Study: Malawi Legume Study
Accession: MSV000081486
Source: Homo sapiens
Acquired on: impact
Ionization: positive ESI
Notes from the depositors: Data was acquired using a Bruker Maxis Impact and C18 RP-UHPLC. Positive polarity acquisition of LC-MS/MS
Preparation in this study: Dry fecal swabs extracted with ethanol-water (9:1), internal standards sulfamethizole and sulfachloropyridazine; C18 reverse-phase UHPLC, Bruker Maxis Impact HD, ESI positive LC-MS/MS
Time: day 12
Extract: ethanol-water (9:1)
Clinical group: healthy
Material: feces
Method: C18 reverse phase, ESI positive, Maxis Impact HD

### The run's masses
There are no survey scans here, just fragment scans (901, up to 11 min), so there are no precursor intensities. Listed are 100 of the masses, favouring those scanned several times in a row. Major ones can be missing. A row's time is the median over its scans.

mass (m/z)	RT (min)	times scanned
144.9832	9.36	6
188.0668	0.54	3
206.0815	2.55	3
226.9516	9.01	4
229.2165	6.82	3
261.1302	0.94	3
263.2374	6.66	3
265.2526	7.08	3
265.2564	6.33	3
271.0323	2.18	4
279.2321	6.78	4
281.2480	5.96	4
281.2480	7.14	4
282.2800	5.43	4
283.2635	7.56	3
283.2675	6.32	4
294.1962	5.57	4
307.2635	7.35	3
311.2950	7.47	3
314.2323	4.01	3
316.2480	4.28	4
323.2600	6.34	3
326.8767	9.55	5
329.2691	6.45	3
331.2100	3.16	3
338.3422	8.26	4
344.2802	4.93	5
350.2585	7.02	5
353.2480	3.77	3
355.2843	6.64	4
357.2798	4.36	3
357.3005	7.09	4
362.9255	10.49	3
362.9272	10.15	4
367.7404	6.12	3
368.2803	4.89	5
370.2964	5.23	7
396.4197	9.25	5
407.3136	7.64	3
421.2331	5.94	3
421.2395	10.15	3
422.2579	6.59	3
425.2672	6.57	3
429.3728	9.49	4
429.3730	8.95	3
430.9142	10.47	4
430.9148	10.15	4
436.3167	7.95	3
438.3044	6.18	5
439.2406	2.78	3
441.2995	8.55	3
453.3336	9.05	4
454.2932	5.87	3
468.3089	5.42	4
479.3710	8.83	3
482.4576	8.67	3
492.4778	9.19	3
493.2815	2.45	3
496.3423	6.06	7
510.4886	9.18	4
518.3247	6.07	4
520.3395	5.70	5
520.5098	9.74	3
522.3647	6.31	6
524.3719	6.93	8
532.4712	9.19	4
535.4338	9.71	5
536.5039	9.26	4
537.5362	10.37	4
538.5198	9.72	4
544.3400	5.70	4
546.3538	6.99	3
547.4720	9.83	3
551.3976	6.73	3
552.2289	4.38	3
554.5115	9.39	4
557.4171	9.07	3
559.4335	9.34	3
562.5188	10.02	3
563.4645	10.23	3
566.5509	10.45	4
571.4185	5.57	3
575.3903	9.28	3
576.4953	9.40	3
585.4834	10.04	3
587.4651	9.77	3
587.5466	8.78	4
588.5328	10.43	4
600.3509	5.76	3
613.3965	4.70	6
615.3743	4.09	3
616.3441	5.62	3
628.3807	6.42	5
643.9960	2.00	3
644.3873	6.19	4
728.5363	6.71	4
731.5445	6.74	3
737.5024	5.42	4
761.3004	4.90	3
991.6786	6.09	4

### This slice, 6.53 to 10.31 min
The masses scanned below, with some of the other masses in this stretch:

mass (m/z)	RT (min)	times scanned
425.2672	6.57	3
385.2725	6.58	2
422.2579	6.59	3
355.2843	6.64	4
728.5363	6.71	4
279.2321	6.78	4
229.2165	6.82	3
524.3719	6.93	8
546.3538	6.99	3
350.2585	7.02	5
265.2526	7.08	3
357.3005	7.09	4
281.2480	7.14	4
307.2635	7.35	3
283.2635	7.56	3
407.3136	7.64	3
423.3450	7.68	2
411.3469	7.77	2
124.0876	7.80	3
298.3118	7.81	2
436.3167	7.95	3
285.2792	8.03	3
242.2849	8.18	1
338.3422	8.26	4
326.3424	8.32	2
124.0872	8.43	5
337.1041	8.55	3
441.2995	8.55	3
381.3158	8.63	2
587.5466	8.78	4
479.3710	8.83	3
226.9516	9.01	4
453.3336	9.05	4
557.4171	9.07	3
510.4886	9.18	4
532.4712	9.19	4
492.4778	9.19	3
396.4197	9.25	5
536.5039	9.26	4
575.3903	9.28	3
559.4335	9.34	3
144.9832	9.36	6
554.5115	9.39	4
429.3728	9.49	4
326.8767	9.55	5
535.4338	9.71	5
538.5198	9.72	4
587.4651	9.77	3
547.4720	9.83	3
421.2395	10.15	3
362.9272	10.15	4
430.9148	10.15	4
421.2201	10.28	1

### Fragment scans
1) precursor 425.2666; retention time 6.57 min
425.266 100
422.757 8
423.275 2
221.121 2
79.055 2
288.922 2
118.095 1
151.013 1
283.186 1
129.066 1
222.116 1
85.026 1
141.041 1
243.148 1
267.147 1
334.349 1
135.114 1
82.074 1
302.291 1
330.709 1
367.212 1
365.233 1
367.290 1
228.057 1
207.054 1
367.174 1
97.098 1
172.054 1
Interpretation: Ion formula probably C27H37O4+. This scan alone may not settle the call.

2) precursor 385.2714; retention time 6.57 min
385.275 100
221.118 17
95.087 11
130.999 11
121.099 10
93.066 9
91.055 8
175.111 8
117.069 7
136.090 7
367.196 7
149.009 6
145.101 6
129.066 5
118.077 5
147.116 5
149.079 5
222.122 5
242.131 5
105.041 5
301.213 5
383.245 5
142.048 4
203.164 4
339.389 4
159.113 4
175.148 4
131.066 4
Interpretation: Ion formula probably C25H37O3+. This scan alone may not settle the call.

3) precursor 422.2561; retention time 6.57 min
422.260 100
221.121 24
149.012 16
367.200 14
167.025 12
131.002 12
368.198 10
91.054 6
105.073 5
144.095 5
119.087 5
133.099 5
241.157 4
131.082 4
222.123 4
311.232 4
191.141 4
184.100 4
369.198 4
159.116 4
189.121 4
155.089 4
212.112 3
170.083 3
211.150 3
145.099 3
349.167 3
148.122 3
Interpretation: Fragments with one fitting formula: 159.116 C12H15+, 91.054 C7H7+. Formula: undetermined. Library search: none.

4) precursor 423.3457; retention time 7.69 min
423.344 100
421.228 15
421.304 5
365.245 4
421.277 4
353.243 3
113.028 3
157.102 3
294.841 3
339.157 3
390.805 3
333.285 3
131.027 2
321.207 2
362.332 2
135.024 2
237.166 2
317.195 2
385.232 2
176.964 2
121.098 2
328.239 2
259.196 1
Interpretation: Ion formula probably C24H48NaO4+. This ion alone may not settle the call.

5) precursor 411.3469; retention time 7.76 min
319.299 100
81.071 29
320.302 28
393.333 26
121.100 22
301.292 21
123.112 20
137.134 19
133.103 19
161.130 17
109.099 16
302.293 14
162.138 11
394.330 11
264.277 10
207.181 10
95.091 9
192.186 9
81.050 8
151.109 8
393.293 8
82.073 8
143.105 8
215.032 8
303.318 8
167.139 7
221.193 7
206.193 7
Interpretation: Mass differences fit H2O to 393.333. Probably MG 22:2, C25H46O4, as [M+H]+.

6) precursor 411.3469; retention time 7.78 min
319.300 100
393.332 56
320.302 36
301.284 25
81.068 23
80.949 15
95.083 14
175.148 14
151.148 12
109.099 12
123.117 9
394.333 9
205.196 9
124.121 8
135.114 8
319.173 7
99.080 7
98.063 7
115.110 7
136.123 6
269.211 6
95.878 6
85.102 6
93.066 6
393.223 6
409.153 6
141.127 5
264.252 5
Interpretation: Tentatively the lipid MG 22:2 (C25H46O4, [M+H]+).

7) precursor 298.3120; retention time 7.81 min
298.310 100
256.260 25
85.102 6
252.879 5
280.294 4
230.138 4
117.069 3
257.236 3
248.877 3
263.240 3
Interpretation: Ion formula probably C19H40NO+.

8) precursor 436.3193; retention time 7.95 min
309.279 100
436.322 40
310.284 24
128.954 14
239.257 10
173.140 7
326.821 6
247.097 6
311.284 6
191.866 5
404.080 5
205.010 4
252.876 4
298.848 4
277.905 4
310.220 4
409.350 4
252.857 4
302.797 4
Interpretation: Candidate ion formulas, none certain: C22H47NO5P+, score 0.14. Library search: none.

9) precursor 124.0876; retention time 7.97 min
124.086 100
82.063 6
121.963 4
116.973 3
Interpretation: Ion formula probably C6H10N3+.

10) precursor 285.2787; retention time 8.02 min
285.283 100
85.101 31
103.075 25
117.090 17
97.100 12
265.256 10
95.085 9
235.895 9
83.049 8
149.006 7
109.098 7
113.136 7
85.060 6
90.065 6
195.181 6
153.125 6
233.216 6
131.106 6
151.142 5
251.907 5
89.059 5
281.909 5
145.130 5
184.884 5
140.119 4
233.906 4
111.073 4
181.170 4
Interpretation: Fragments with one fitting formula: 97.100 C7H13+, 89.059 C4H9O2+, 85.101 C6H13+. Candidate ion formulas, none certain: C18H37O2+, score 0.48. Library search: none.

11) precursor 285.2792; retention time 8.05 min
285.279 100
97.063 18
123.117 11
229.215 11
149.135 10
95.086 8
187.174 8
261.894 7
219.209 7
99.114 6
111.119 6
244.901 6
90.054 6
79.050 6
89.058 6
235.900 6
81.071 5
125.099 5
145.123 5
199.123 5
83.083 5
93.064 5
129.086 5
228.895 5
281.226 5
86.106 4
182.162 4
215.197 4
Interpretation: Mass differences fit C4H8 to 229.215. Ion C18H37O2+, likely [M+H]+ of C18H36O2; structure open.

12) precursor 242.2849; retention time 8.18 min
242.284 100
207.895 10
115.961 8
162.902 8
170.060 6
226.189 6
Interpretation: Ion formula C16H36N+; adduct and structure open.

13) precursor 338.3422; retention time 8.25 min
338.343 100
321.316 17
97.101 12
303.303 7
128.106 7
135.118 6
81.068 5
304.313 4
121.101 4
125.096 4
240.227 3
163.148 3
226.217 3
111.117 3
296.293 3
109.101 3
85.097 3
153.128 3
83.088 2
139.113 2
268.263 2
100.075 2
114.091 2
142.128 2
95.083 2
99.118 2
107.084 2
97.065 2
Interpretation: Mass differences fit NH3 to 321.316, H2O + NH3 to 303.303, C3H6 to 296.293. Tentatively the lipid FA 22:1 amide (C22H43NO, [M+H]+).

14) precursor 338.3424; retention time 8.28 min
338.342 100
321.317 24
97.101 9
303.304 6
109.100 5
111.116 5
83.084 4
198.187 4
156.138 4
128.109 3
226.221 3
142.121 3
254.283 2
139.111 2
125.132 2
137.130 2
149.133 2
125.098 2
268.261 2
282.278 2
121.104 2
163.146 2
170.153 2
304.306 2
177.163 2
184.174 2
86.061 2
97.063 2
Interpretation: Mass differences fit H2O + NH3 to 303.304. Ion formula C22H44NO+; adduct and structure open.

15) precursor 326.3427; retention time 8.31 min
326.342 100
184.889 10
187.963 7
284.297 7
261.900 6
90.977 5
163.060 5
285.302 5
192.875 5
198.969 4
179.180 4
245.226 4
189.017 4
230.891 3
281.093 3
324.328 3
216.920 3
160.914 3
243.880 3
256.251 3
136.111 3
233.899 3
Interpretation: Ion formula probably C21H44NO+. This scan alone may not settle the call.

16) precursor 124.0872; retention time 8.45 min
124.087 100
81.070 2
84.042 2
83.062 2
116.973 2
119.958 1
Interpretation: Ion formula C6H10N3+; adduct and structure open.

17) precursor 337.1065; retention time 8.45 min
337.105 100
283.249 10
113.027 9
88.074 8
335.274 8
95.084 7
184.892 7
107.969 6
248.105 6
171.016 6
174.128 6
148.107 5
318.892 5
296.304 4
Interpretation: Ion formula probably C18H18NaO5+. This scan alone may not settle the call.

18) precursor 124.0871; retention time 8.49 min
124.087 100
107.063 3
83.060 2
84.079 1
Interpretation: Ion formula C6H10N3+; adduct and structure open.

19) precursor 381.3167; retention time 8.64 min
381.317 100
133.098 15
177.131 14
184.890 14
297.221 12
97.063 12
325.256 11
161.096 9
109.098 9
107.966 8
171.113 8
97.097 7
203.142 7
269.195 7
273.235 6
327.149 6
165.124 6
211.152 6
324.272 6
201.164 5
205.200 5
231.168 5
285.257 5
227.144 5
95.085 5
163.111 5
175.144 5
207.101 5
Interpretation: Ion formula probably C27H41O+. This scan alone may not settle the call.

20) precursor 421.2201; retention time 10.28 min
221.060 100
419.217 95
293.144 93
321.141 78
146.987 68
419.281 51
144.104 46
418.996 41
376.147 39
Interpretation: Ion formula probably C21H34NaO7+. This spectrum alone may not be enough to confirm it.

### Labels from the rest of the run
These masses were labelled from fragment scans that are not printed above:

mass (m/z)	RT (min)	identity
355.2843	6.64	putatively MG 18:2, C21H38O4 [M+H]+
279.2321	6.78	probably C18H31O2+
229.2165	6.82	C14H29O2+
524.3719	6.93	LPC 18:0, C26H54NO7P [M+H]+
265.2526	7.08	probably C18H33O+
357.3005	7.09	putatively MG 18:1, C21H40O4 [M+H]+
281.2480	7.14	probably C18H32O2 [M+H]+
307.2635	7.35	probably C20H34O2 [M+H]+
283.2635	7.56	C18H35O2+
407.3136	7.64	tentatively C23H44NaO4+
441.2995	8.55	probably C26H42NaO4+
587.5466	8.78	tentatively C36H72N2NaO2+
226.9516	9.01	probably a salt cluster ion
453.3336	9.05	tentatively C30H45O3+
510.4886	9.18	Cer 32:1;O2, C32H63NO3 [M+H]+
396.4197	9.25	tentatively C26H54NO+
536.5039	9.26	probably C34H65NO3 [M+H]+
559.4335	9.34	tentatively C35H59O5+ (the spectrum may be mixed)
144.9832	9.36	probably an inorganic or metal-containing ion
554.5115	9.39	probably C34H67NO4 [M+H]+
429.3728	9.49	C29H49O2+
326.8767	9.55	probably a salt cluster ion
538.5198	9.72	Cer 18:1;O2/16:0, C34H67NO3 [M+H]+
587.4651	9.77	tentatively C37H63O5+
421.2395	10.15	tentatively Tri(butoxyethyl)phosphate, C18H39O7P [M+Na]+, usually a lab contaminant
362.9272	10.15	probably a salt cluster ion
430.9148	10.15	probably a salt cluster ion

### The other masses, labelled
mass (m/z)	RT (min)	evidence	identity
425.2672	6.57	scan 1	tentatively C27H37O4+
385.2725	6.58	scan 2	tentatively C25H37O3+
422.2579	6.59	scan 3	unknown
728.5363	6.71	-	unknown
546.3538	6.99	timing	probably [M+Na]+ of the molecule that gives 524.3719 (LPC 18:0)
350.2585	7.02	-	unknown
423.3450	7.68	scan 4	tentatively C24H48NaO4+
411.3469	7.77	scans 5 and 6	likely MG 22:2, C25H46O4 [M+H]+
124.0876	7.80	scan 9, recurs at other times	tentatively C6H10N3+ (perhaps background, or a peak's tail)
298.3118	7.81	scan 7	tentatively C19H40NO+
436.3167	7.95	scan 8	unknown
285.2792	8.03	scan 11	probably C18H36O2 [M+H]+
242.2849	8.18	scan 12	probably C16H36N+
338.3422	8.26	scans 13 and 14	tentatively FA 22:1 amide, C22H43NO [M+H]+, usually a lab contaminant
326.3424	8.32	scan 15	tentatively C21H44NO+
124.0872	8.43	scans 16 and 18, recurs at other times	probably C6H10N3+ (perhaps background, or a peak's tail)
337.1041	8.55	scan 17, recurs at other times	tentatively C18H18NaO5+ (perhaps background, or a peak's tail)
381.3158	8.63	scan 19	tentatively C27H41O+
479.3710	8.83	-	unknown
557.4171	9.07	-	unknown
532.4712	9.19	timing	probably [M+Na]+ of the molecule that gives 510.4886 (Cer 32:1;O2)
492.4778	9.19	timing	probably [M+H-H2O]+ of the molecule that gives 510.4886 (Cer 32:1;O2)
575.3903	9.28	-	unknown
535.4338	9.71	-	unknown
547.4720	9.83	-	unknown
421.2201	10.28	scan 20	tentatively C21H34NaO7+

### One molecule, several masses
- At 6.93 min, 2 masses probably come from one molecule, LPC 18:0 (C26H54NO7P): 524.3719 [M+H]+ and 546.3538 [M+Na]+.
- At 9.18 min, 3 masses probably come from one molecule, Cer 32:1;O2 (C32H63NO3): 510.4886 [M+H]+, 532.4712 [M+Na]+ and 492.4778 [M+H-H2O]+.